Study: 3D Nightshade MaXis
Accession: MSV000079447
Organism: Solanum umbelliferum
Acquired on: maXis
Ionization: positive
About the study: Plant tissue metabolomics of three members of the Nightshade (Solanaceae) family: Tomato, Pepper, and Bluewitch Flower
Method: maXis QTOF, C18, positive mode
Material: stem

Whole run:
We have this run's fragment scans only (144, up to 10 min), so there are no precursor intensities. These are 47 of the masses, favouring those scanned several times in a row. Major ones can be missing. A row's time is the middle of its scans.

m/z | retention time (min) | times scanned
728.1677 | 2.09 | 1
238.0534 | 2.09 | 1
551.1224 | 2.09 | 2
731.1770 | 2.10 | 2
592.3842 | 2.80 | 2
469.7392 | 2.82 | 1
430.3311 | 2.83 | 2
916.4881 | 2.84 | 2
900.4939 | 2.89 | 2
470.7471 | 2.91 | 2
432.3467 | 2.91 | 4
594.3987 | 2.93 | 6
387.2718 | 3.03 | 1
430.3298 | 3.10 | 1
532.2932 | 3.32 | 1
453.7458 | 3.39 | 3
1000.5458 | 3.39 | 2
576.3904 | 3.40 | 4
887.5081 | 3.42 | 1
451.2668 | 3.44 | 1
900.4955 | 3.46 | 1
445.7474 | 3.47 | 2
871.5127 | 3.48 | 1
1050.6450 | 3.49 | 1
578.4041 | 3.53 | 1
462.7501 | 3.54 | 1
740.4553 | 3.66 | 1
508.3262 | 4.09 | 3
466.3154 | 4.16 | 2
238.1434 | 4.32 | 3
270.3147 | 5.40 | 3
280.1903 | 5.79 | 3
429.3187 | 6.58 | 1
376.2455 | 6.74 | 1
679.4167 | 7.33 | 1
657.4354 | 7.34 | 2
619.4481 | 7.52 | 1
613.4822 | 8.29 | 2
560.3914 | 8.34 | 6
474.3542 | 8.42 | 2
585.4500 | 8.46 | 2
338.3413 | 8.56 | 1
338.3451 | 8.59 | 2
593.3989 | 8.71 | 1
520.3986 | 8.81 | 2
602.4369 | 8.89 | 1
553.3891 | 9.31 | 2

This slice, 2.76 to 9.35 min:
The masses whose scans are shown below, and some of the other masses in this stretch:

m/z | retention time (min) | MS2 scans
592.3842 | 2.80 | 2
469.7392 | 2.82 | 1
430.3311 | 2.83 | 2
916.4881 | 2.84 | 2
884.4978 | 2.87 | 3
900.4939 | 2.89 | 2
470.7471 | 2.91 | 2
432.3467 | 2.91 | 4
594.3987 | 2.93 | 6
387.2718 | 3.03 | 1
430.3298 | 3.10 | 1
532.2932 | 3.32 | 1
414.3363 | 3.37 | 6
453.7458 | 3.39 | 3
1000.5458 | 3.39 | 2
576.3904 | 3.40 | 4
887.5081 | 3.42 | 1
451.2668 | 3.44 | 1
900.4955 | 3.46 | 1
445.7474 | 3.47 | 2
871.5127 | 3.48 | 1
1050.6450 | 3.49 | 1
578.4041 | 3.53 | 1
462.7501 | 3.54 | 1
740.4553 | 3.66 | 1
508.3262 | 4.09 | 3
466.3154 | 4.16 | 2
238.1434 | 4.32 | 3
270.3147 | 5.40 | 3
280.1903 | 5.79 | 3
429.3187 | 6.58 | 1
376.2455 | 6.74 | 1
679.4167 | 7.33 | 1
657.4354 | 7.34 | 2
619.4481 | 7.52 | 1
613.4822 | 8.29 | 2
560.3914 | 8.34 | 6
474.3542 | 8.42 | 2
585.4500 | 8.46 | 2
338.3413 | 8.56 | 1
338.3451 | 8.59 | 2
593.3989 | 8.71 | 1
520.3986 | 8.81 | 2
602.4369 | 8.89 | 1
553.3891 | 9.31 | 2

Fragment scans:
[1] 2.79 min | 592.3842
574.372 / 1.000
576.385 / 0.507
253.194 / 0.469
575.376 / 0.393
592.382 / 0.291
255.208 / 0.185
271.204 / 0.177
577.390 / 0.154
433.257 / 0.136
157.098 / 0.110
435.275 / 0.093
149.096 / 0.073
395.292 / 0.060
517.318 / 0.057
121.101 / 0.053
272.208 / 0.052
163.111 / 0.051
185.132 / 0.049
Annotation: C33H54NO8+; most likely C33H53NO8 as [M+H]+. No structure assigned.
Peak assignments:
  592.382: C33H54NO8+ precursor
  574.372: C33H52NO7+
  435.275: C25H39O6+
  433.257: C25H37O6+
  395.292: C27H39O2+
  271.204: C19H27O+
  253.194: C19H25+
  185.132: C14H17+
  163.111: C11H15O+
  149.096: C10H13O+
  121.101: C9H13+

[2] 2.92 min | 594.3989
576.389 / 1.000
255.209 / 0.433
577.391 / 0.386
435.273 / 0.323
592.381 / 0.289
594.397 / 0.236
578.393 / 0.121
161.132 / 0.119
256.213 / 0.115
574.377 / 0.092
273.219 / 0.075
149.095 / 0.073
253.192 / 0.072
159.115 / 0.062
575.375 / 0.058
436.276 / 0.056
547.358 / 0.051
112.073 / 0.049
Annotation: C33H56NO8+; most likely C33H55NO8 as [M+H]+. No structure assigned.
Peak assignments:
  594.397: C33H56NO8+ precursor
  576.389: C33H54NO7+
  547.358: C32H51O7+
  435.273: C25H39O6+
  273.219: C19H29O+
  255.209: C19H27+
  161.132: C12H17+
  149.095: C10H13O+
Candidates for C33H55NO8 [M+H]+, with the chance of each:
  CC1CNC2(OC3CC4C5CCC6CC(OC7OC(CO)C(O)C(O)C7O)CCC6(C)C5CCC4(C)C3C2C)C(O)C1 (in silico): 18%
  other: 82%

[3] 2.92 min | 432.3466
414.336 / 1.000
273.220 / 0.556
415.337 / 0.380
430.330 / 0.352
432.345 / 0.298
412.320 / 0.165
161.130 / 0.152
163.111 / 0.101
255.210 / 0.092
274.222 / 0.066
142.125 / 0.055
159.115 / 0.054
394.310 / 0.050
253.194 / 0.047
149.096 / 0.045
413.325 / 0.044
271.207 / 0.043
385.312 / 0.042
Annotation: C27H46NO3+; most likely C27H45NO3 as [M+H]+. No structure assigned. Likely class: Steroids and steroid derivatives.
Peak assignments:
  432.345: C27H46NO3+ precursor
  414.336: C27H44NO2+
  385.312: C26H41O2+
  273.220: C19H29O+
  271.207: C19H27O+
  255.210: C19H27+
  163.111: C11H15O+
  149.096: C10H13O+
Candidates for C27H45NO3 [M+H]+, with the chance of each:
  CC1CNC2(OC3CC4C5CCC6CC(O)CCC6(C)C5CCC4(C)C3C2C)C(O)C1: 18%
  Peimine, CC1CCC2N(C1)CC1C3CC4C(CC(O)C5CC(O)CCC54C)C3CCC1C2(C)O: 9%
  CC1CNC2C(C)C3C(CC4C5CCC6CC(O)CCC6(C)C5CCC43C)OC2(O)C1: 9%
  CC1CNC2(CC1O)OC1CC3C4CCC5CC(O)CCC5(C)C4CCC3(C)C1C2C: 4%
  other: 60%

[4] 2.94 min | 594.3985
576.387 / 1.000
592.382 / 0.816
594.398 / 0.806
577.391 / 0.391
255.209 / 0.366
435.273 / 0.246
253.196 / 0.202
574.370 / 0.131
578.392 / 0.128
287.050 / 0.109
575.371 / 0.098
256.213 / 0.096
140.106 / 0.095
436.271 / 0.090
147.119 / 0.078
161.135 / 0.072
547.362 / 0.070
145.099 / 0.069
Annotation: C33H56NO8+; most likely C33H55NO8 as [M+H]+. No structure assigned. Likely class: Steroids and steroid derivatives.
Peak assignments:
  594.398: C33H56NO8+ precursor
  576.387: C33H54NO7+
  547.362: C32H51O7+
  436.271: C24H38NO6+
  435.273: C25H39O6+
  255.209: C19H27+
  253.196: C19H25+
  140.106: C8H14NO+
Candidates for C33H55NO8 [M+H]+, with the chance of each:
  CC1CNC2(OC3CC4C5CCC6CC(OC7OC(CO)C(O)C(O)C7O)CCC6(C)C5CCC4(C)C3C2C)C(O)C1 (in silico): 18%
  other: 82%

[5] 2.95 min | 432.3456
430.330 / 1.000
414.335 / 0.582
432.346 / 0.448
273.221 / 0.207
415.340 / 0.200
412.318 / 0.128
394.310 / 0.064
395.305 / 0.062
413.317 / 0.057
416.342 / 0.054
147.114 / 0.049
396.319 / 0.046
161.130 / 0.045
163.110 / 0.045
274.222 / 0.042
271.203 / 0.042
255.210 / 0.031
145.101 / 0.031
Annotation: C27H46NO3+; most likely C27H45NO3 as [M+H]+. No structure assigned.

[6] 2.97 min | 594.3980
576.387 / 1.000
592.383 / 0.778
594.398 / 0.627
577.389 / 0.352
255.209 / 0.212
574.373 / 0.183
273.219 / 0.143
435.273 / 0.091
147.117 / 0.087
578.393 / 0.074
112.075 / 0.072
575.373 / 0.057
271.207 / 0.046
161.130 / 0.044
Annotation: C33H56NO8+; most likely C33H55NO8 as [M+H]+. No structure assigned.
Peak assignments:
  594.398: C33H56NO8+ precursor
  576.387: C33H54NO7+
  435.273: C25H39O6+
  273.219: C19H29O+
  271.207: C19H27O+
  255.209: C19H27+
  112.075: C6H10NO+
Candidates for C33H55NO8 [M+H]+, with the chance of each:
  CC1CNC2(OC3CC4C5CCC6CC(OC7OC(CO)C(O)C(O)C7O)CCC6(C)C5CCC4(C)C3C2C)C(O)C1 (in silico): 18%
  other: 82%

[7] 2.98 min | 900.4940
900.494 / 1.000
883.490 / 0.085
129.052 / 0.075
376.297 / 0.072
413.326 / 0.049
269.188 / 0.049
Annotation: Ion formula probably C45H74NO17+. A better scan would help confirm this.
Peak assignments:
  900.494: C45H74NO17+ precursor
  413.326: C24H45O5+
  269.188: C19H25O+
Candidates for C45H73NO17 [M+H]+, with the chance of each:
  Robeneoside B, CC1CCC2(NC1)OC1CC3C4CC=C5CC(OC6OC(CO)C(O)C(OC7OC(CO)C(O)C(O)C7O)C6OC6OC(C)C(O)C(O)C6O)CCC5(C)C4CC(O)C3(C)C1C2C: 10%
  CC1OC(OC2C(CO)OC(OC3CCC4(C)C(=CCC5C4CC(O)C4(C)C5CC5OC6(CCC(CO)CN6)C(C)C54)C3)C(OC3OC(C)C(O)C(O)C3O)C2O)C(O)C(O)C1O: 5%
  CC1CCC2(NC1)OC1CC3C4CC=C5CC(OC6OC(CO)C(O)C(OOC7OC(CO)C(O)C(O)C7O)C6OC6OC(C)C(O)C(O)C6O)CCC5(C)C4CCC3(C)C1C2C: 4%
  CC1CCC2(NC1)OC1CC3C4CC=C5CC(OC6OC(CO)C(O)C(OC7OC(CO)C(O)C(O)C7O)C6OC6OC(C)C(O)C(O)C6(O)O)CCC5(C)C4CCC3(C)C1C2C: 3%
  other: 78%

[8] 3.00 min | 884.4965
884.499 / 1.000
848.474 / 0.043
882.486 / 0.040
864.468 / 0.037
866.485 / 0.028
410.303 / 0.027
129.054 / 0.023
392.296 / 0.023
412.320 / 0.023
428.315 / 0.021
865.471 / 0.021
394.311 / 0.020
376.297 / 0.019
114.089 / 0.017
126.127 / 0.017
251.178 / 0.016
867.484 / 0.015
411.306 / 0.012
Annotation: C45H74NO16+; most likely C45H73NO16 as [M+H]+. No structure assigned.
Peak assignments:
  884.499: C45H74NO16+ precursor
  866.485: C45H72NO15+
  848.474: C45H70NO14+
  428.315: C27H42NO3+
  412.320: C27H42NO2+
  410.303: C27H40NO2+
  394.311: C27H40NO+
  392.296: C27H38NO+
  251.178: C19H23+
  129.054: C6H9O3+
  126.127: C8H16N+
Candidates for C45H73NO16 [M+H]+, with the chance of each:
  CC1CCC2(NC1)OC1CC3C4CC=C5CC(OC6OC(CO)C(OC7OC(C)C(O)C(O)C7O)C(O)C6OC6OC(C)C(O)C(O)C6O)CCC5(C)C4CC(O)C3(C)C1C2C: 8%
  CC1CCC2(NC1)OC1CC3C4CC=C5CC(OC6OC(CO)C(O)C(O)C6OC6OC(C)C(OC7OC(C)C(O)C(O)C7O)C(O)C6O)CCC5(C)C4CC(O)C3(C)C1C2C: 7%
  CC1CCC2(NC1)OC1CC3C4CC=C5CC(OC6OC(CO)C(O)C(OC7OC(C)C(O)C(O)C7O)C6OC6OC(C)C(O)C(O)C6O)CCC5(C)C4CC(O)C3(C)C1C2C (in silico): 3%
  other: 82%

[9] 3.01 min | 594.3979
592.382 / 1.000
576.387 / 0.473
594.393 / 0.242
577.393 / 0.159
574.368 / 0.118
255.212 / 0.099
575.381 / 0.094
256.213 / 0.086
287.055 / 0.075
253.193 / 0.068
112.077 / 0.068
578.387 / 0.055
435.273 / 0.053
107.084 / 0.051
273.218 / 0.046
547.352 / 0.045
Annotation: Ion formula C33H56NO8+; adduct and structure open. A better scan would help confirm this.

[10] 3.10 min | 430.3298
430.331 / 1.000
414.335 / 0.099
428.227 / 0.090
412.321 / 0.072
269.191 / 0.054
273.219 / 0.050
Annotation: Ion formula C27H44NO3+; adduct and structure open.

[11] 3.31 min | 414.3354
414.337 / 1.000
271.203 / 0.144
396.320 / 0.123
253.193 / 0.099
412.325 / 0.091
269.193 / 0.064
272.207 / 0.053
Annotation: Ion formula C27H44NO2+; adduct and structure open. A better scan would help confirm this.

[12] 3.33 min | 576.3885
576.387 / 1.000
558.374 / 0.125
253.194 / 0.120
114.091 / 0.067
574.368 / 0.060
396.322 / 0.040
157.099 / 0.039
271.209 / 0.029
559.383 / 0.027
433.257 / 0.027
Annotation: Tentatively 3beta-{O-glucopyranosyloxy}-22alphaN-spirosol-5-ene, CC1CCC2(NC1)OC1CC3C4CC=C5CC(OC6OC(CO)C(O)C(O)C6O)CCC5(C)C4CCC3(C)C1C2C or a related isomer (C33H53NO7, [M+H]+).
Peak assignments:
  576.387: C33H54NO7+ precursor
  558.374: C33H52NO6+
  433.257: C25H37O6+
  253.194: C19H25+
  114.091: C6H12NO+

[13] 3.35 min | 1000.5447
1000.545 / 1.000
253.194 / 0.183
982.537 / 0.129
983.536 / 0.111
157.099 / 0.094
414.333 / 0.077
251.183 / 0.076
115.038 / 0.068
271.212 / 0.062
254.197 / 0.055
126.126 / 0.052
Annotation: Tentatively CC1CCC2(NC1)OC1CC3C4CC=C5CC(OC6OC(CO)C(OC7OC(C)C(O)C(O)C7OC7OCC(O)C(O)C7O)C(O)C6OC6OC(C)C(O)C(O)C6O)CCC5(C)C4CCC3(C)C1C2C or a related isomer (C50H81NO19, [M+H]+). Likely class: Steroids and steroid derivatives.
Peak assignments:
  1000.545: C50H82NO19+ precursor
  982.537: C50H80NO18+
  253.194: C19H25+
  251.183: C12H27O5+
  115.038: C5H7O3+
Candidates for C50H81NO19 [M+H]+, with the chance of each:
  CC1CCC2(NC1)OC1CC3C4CC=C5CC(OC6OC(CO)C(OC7OC(C)C(O)C(O)C7OC7OCC(O)C(O)C7O)C(O)C6OC6OC(C)C(O)C(O)C6O)CCC5(C)C4CCC3(C)C1C2C: 30%
  CC1CCC2(NC1)OC1CC3C4CC=C5CC(OC6OC(CO)C(OC7OC(C)C(O)C(O)C7O)C(OC7OCC(O)C(O)C7O)C6OC6OC(C)C(O)C(O)C6O)CCC5(C)C4CCC3(C)C1C2C: 12%
  CC1CCC2(NC1)OC1CC3C4CC=C5CC(OC6OC(COC7OC(C)C(O)C(O)C7O)C(O)C(O)C6OC6OC(C)C(O)C(O)C6OC6OCC(O)C(O)C6O)CCC5(C)C4CCC3(C)C1C2C (in silico): 3%
  other: 55%

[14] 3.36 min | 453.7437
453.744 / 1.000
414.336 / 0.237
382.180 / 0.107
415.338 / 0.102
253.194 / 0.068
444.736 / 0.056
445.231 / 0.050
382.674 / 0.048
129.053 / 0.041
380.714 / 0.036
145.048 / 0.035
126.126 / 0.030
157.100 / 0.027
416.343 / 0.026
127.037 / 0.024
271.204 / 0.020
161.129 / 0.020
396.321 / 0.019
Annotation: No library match. No formula scored well. Small ions: 126.126 C8H16N+.

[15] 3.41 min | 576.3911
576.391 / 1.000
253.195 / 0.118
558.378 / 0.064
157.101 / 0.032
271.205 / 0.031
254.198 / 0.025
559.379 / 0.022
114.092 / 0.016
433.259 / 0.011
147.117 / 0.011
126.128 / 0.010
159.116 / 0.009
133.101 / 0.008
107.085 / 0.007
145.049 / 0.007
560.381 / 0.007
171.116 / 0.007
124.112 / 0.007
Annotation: Tentatively 3beta-{O-glucopyranosyloxy}-22alphaN-spirosol-5-ene, CC1CCC2(NC1)OC1CC3C4CC=C5CC(OC6OC(CO)C(O)C(O)C6O)CCC5(C)C4CCC3(C)C1C2C or a related isomer (C33H53NO7, [M+H]+).
Peak assignments:
  576.391: C33H54NO7+ precursor
  558.378: C33H52NO6+
  433.259: C25H37O6+
  271.205: C19H27O+
  253.195: C19H25+
  171.116: C13H15+
  159.116: C12H15+
  157.101: C12H13+
  145.049: C6H9O4+
  133.101: C10H13+
  126.128: C8H16N+
  124.112: C8H14N+
  114.092: C6H12NO+
  107.085: C8H11+

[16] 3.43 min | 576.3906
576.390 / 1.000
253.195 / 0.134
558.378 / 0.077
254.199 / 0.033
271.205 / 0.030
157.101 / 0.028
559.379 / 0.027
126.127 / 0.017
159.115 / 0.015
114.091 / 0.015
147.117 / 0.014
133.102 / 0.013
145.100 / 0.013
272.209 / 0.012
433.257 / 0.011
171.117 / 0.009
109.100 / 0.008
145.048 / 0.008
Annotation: Tentatively 3beta-{O-glucopyranosyloxy}-22alphaN-spirosol-5-ene, CC1CCC2(NC1)OC1CC3C4CC=C5CC(OC6OC(CO)C(O)C(O)C6O)CCC5(C)C4CCC3(C)C1C2C or a related isomer (C33H53NO7, [M+H]+).
Peak assignments:
  576.390: C33H54NO7+ precursor
  558.378: C33H52NO6+
  433.257: C25H37O6+
  271.205: C19H27O+
  253.195: C19H25+
  171.117: C13H15+
  159.115: C12H15+
  157.101: C12H13+
  145.048: C6H9O4+
  133.102: C10H13+
  126.127: C8H16N+
  114.091: C6H12NO+
  109.100: C8H13+

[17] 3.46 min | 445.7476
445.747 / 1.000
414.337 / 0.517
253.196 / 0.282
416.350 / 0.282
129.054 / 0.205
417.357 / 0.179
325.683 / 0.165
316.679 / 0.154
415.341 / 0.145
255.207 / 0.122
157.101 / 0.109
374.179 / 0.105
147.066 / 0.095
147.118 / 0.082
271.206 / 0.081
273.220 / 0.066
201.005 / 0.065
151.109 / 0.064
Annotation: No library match. No formula scored well.

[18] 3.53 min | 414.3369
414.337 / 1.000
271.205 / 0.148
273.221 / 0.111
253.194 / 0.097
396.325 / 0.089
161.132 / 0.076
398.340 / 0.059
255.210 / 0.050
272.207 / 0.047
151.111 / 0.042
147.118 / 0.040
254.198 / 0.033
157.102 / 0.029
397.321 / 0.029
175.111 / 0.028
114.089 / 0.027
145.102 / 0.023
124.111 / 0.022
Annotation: Ion formula C27H44NO2+; adduct and structure open.
Peak assignments:
  414.337: C27H44NO2+ precursor
  396.325: C27H42NO+
  273.221: C19H29O+
  271.205: C19H27O+
  255.210: C19H27+
  253.194: C19H25+
  175.111: C12H15O+
  161.132: C12H17+
  157.102: C12H13+
  151.111: C10H15O+
  145.102: C11H13+
  124.111: C8H14N+

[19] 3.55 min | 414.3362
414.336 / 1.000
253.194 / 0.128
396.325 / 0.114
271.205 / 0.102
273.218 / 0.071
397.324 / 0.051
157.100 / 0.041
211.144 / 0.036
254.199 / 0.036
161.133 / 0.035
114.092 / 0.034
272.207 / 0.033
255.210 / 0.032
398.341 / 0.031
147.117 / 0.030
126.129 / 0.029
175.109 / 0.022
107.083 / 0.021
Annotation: [M+H]+ of C27H43NO2. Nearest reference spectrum Solasodine, C1(C)CCC2(NC1)OC1CC3C4CC=C5CC(O)CCC5(C)C4CCC3(C)C1C2C; the fit is partial, so an isomer is as likely.
Peak assignments:
  414.336: C27H44NO2+ precursor
  396.325: C27H42NO+
  271.205: C19H27O+
  253.194: C19H25+
  126.129: C8H16N+

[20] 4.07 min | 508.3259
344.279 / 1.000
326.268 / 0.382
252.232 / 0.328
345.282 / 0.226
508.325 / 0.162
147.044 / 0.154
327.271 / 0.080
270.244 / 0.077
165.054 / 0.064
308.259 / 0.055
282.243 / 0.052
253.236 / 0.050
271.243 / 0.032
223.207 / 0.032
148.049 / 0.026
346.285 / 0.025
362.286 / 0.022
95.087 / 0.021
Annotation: Ion formula probably C28H46NO7+.
Peak assignments:
  508.325: C28H46NO7+ precursor
  344.279: C19H38NO4+
  326.268: C19H36NO3+
  308.259: C19H34NO2+
  282.243: C17H32NO2+
  270.244: C16H32NO2+
  252.232: C16H30NO+
  165.054: C9H9O3+
  147.044: C9H7O2+

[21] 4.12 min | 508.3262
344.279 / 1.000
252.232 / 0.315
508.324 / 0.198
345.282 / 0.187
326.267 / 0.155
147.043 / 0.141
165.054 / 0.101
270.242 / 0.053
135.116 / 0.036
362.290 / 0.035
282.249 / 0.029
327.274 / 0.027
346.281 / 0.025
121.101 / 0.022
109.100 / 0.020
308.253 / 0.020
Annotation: Ion formula probably C28H46NO7+.
Peak assignments:
  508.324: C28H46NO7+ precursor
  344.279: C19H38NO4+
  326.267: C19H36NO3+
  270.242: C16H32NO2+
  252.232: C16H30NO+
  165.054: C9H9O3+
  147.043: C9H7O2+

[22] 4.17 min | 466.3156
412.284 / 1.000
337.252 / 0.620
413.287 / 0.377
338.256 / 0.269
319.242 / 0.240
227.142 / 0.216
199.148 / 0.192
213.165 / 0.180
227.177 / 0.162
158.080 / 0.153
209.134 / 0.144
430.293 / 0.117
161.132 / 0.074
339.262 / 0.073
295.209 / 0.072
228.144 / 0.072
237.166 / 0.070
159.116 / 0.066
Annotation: Formula C26H43NO6, ion [M+H]+. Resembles glycocholic acid (CC(CCC(=O)NCC(=O)O)C1CCC2C3C(O)CC4CC(O)CCC4(C)C3CC(O)C12C) but not peak for peak; possibly an isomer.
Peak assignments:
  430.293: C26H40NO4+
  412.284: C26H38NO3+
  337.252: C24H33O+
  319.242: C24H31+
  295.209: C14H31O6+
  227.142: C16H19O+
  213.165: C16H21+
  209.134: C16H17+
  199.148: C15H19+
  159.116: C12H15+
  158.080: C7H12NO3+

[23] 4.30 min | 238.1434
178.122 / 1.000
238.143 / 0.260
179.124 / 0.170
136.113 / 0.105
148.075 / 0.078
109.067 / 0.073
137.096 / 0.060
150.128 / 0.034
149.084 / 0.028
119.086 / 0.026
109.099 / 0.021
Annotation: C13H20NO3+; most likely C13H19NO3 as [M+H]+. No structure assigned.
Peak assignments:
  238.143: C13H20NO3+ precursor
  178.122: C11H16NO+
  148.075: C9H10NO+
  137.096: C9H13O+
  136.113: C9H14N+

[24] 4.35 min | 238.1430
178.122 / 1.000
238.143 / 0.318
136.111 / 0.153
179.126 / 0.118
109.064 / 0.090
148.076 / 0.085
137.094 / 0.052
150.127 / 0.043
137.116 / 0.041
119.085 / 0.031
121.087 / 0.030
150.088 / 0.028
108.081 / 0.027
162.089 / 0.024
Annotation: C13H20NO3+; most likely C13H19NO3 as [M+H]+. No structure assigned.
Peak assignments:
  238.143: C13H20NO3+ precursor
  178.122: C11H16NO+
  150.127: C10H16N+
  148.076: C9H10NO+
  136.111: C9H14N+
  109.064: C7H9O+

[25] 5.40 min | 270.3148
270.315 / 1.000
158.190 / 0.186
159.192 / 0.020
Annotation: Ion formula probably C18H40N+.
Peak assignments:
  270.315: C18H40N+ precursor
  158.190: C10H24N+

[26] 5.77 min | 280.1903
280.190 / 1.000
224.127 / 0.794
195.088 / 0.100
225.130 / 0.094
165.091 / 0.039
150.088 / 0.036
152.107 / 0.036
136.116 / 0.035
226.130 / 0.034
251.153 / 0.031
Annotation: C16H26NO3+; most likely C16H25NO3 as [M+H]+. No structure assigned.
Peak assignments:
  280.190: C16H26NO3+ precursor
  224.127: C12H18NO3+
  165.091: C10H13O2+
  152.107: C9H14NO+

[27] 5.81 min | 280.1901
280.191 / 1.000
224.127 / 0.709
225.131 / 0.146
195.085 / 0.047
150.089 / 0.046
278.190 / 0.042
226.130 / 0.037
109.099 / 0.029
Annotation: Ion formula C16H26NO3+; adduct and structure open. A better scan would help confirm this.
Peak assignments:
  280.191: C16H26NO3+ precursor
  224.127: C12H18NO3+

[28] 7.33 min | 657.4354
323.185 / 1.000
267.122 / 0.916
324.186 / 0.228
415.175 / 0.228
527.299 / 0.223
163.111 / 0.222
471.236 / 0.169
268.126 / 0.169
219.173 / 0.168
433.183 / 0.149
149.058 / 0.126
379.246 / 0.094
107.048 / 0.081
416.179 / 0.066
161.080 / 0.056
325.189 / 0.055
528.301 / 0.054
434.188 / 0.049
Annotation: Tentatively CC(C)(C)c1cc(CCC(=O)OCC(CO)(CO)COC(=O)CCc2cc(C(C)(C)C)c(O)c(C(C)(C)C)c2)cc(C(C)(C)C)c1O (C39H60O8, [M+H]+).
Peak assignments:
  527.299: C31H43O7+
  471.236: C27H35O7+
  433.183: C23H29O8+
  415.175: C23H27O7+
  379.246: C22H35O5+
  323.185: C18H27O5+
  267.122: C14H19O5+
  219.173: C15H23O+
  163.111: C11H15O+
  161.080: C7H13O4+
  107.048: C7H7O+
Candidates for C39H60O8 [M+H]+, with the chance of each:
  CC(C)(C)c1cc(CCC(=O)OCC(CO)(CO)COC(=O)CCc2cc(C(C)(C)C)c(O)c(C(C)(C)C)c2)cc(C(C)(C)C)c1O: 65%
  CC(C)(C)c1cc(CCC(=O)OCC(C)(COC(=O)CCc2cc(C(C)(C)C)c(O)c(C(C)(C)C)c2)C(O)O)cc(C(C)(C)C)c1O: 7%
  other: 28%

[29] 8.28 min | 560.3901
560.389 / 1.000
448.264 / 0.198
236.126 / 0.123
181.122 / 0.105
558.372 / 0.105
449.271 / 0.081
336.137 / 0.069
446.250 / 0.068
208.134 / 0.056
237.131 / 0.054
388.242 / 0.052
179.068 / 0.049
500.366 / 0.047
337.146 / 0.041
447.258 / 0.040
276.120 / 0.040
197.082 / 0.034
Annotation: C31H55NNaO6+; most likely C31H55NO6 as [M+Na]+. No structure assigned. A better scan would help confirm this.
Peak assignments:
  560.389: C31H55NNaO6+ precursor
  448.264: C23H39NNaO6+
  446.250: C23H37NNaO6+
  276.120: C13H19NNaO4+
  208.134: C12H18NO2+
  197.082: C10H13O4+
  181.122: C11H17O2+
  179.068: C8H12NaO3+

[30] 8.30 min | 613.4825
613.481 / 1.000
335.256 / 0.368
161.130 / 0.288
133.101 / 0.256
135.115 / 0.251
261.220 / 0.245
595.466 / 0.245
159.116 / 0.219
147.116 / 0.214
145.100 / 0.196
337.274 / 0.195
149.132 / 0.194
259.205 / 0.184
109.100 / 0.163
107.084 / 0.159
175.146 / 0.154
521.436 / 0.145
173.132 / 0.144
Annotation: C39H65O5+; most likely C39H64O5 as [M+H]+. No structure assigned.
Peak assignments:
  613.481: C39H65O5+ precursor
  521.436: C36H57O2+
  337.274: C21H37O3+
  335.256: C21H35O3+
  261.220: C18H29O+
  259.205: C18H27O+
  173.132: C13H17+
  159.116: C12H15+
  149.132: C11H17+
  145.100: C11H13+
  133.101: C10H13+
  109.100: C8H13+
  107.084: C8H11+

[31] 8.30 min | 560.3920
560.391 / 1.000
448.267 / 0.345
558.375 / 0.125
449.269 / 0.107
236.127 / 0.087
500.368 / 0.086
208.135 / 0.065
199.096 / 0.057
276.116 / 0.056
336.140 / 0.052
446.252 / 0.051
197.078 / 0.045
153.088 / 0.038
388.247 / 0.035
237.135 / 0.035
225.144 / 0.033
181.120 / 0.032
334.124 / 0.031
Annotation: C31H55NNaO6+; most likely C31H55NO6 as [M+Na]+. No structure assigned. A better scan would help confirm this.
Peak assignments:
  560.391: C31H55NNaO6+ precursor
  500.368: C29H51NNaO4+
  448.267: C23H39NNaO6+
  446.252: C23H37NNaO6+
  388.247: C21H35NNaO4+
  336.140: C15H23NNaO6+
  334.124: C15H21NNaO6+
  237.135: C10H21O6+
  225.144: C11H22NaO3+
  197.078: C8H14NaO4+
  181.120: C9H18NaO2+
  153.088: C7H14NaO2+

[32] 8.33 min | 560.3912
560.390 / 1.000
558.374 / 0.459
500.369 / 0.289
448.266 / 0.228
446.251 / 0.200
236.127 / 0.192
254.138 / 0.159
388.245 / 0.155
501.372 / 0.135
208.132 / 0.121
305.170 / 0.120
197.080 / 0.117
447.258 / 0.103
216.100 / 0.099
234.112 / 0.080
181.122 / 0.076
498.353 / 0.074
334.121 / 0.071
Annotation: C31H55NNaO6+; most likely C31H55NO6 as [M+Na]+. No structure assigned. A better scan would help confirm this.
Peak assignments:
  560.390: C31H55NNaO6+ precursor
  500.369: C29H51NNaO4+
  498.353: C29H49NNaO4+
  448.266: C23H39NNaO6+
  446.251: C23H37NNaO6+
  388.245: C21H35NNaO4+
  305.170: C16H26NaO4+
  254.138: C13H20NO4+
  234.112: C13H16NO3+
  197.080: C10H13O4+
  181.122: C11H17O2+

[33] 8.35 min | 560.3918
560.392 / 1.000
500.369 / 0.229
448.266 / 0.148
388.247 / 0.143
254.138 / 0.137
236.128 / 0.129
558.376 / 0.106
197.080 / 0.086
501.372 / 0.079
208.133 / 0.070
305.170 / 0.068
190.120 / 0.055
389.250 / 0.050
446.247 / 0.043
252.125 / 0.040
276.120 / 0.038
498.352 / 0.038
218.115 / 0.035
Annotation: C31H55NNaO6+; most likely C31H55NO6 as [M+Na]+. No structure assigned.
Peak assignments:
  560.392: C31H55NNaO6+ precursor
  500.369: C29H51NNaO4+
  498.352: C29H49NNaO4+
  448.266: C23H39NNaO6+
  388.247: C21H35NNaO4+
  305.170: C16H26NaO4+
  276.120: C13H19NNaO4+
  252.125: C13H18NO4+
  236.128: C13H18NO3+
  218.115: C11H17NNaO2+
  208.133: C12H18NO2+
  197.080: C10H13O4+
  190.120: C10H17NNaO+

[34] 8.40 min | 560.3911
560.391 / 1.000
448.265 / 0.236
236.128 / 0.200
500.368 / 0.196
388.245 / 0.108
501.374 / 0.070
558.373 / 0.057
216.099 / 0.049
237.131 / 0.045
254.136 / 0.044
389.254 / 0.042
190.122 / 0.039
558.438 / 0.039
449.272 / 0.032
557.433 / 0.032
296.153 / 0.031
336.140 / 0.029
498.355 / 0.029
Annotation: C31H55NNaO6+; most likely C31H55NO6 as [M+Na]+. No structure assigned.
Peak assignments:
  560.391: C31H55NNaO6+ precursor
  500.368: C29H51NNaO4+
  448.265: C23H39NNaO6+
  388.245: C21H35NNaO4+
  336.140: C15H23NNaO6+
  254.136: C11H21NNaO4+
  236.128: C13H18NO3+
  216.099: C11H15NNaO2+

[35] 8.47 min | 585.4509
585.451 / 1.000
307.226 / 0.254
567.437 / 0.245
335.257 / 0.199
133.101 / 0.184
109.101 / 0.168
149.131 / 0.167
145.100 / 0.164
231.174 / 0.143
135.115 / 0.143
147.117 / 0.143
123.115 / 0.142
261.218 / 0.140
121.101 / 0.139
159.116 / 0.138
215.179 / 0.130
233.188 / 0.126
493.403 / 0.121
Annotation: Ion formula probably C37H61O5+.
Peak assignments:
  585.451: C37H61O5+ precursor
  567.437: C37H59O4+
  493.403: C34H53O2+
  335.257: C21H35O3+
  307.226: C19H31O3+
  231.174: C16H23O+
  215.179: C16H23+
  159.116: C12H15+
  145.100: C11H13+
  135.115: C10H15+
  133.101: C10H13+
  121.101: C9H13+
  109.101: C8H13+

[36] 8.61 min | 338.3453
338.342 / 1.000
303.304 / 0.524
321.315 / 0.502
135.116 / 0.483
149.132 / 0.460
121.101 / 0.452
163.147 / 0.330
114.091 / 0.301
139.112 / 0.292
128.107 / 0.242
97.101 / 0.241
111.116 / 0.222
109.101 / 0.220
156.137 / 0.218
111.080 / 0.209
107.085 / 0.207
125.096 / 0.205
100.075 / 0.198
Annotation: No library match. No formula scored well. Small ions: 121.101 C9H13+, 111.116 C8H15+, 107.085 C8H11+, 97.101 C7H13+.

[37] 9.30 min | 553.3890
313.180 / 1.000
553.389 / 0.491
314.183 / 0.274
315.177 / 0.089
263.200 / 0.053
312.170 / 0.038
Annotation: C30H58NaO5S+; most likely C30H58O5S as [M+Na]+. No structure assigned.
Peak assignments:
  553.389: C30H58NaO5S+ precursor
  313.180: C15H30NaO3S+
Candidates for C30H58O5S [M+Na]+, with the chance of each:
  Didodecyl 3,3'-sulphinylbispropionate, CCCCCCCCCCCCOC(=O)CC[S+]([O-])CCC(=O)OCCCCCCCCCCCC: 37%
  other: 63%

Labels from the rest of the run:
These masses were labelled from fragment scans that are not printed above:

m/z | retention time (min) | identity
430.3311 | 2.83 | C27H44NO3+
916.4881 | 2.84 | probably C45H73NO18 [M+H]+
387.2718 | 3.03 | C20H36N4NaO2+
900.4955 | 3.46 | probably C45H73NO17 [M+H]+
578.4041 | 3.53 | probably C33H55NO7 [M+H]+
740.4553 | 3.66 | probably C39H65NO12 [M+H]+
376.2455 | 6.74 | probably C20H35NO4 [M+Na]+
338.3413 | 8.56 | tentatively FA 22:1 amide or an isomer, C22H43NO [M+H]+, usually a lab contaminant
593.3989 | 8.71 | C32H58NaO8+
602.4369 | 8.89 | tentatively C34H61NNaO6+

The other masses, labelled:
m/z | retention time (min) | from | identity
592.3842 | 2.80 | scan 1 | probably C33H53NO8 [M+H]+
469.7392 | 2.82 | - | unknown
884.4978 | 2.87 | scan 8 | probably C45H73NO16 [M+H]+
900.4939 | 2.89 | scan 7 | tentatively C45H74NO17+
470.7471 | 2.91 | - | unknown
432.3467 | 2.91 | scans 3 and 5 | probably C27H45NO3 [M+H]+
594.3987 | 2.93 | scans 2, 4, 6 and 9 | probably C33H55NO8 [M+H]+
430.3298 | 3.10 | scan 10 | probably C27H44NO3+
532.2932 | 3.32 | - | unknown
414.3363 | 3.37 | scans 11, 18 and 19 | tentatively Solasodine or an isomer, C27H43NO2 [M+H]+
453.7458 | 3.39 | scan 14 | unknown
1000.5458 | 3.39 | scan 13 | tentatively CC1CCC2(NC1)OC1CC3C4CC=C5CC(OC6OC(CO)C(OC7OC(C)C(O)C(O)C7OC7OCC(O)C(O)C7O)C(O)C6OC6OC(C)C(O)C(O)C6O)CCC5(C)C4CCC3(C)C1C2C or an isomer, C50H81NO19 [M+H]+
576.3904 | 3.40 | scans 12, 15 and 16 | tentatively 3beta-{O-glucopyranosyloxy}-22alphaN-spirosol-5-ene or an isomer, C33H53NO7 [M+H]+
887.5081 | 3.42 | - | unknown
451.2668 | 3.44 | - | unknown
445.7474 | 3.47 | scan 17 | unknown
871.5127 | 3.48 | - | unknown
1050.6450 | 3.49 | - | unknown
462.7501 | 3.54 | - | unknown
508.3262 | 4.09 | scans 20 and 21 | tentatively C28H46NO7+
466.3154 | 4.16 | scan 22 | tentatively glycocholic acid or an isomer, C26H43NO6 [M+H]+
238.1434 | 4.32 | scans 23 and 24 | probably C13H19NO3 [M+H]+
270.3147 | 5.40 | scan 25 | tentatively C18H40N+
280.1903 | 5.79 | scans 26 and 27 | probably C16H25NO3 [M+H]+
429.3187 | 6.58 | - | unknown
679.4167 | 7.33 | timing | probably [M+Na]+ of the molecule that gives 657.4354 (C39H60O8), usually a lab contaminant
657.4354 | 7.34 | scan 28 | tentatively CC(C)(C)c1cc(CCC(=O)OCC(CO)(CO)COC(=O)CCc2cc(C(C)(C)C)c(O)c(C(C)(C)C)c2)cc(C(C)(C)C)c1O, C39H60O8 [M+H]+, usually a lab contaminant
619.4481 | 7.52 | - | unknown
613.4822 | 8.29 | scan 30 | probably C39H64O5 [M+H]+
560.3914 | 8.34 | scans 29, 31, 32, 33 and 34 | probably C31H55NO6 [M+Na]+
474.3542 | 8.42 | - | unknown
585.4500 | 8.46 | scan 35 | tentatively C37H61O5+
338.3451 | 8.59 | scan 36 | unknown
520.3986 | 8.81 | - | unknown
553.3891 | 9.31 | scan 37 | probably C30H58O5S [M+Na]+

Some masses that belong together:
- At 7.34 min, 2 masses probably come from one molecule, tentatively CC(C)(C)c1cc(CCC(=O)OCC(CO)(CO)COC(=O)CCc2cc(C(C)(C)C)c(O)c(C(C)(C)C)c2)cc(C(C)(C)C)c1O (C39H60O8), usually a lab contaminant: 657.4354 [M+H]+ and 679.4167 [M+Na]+.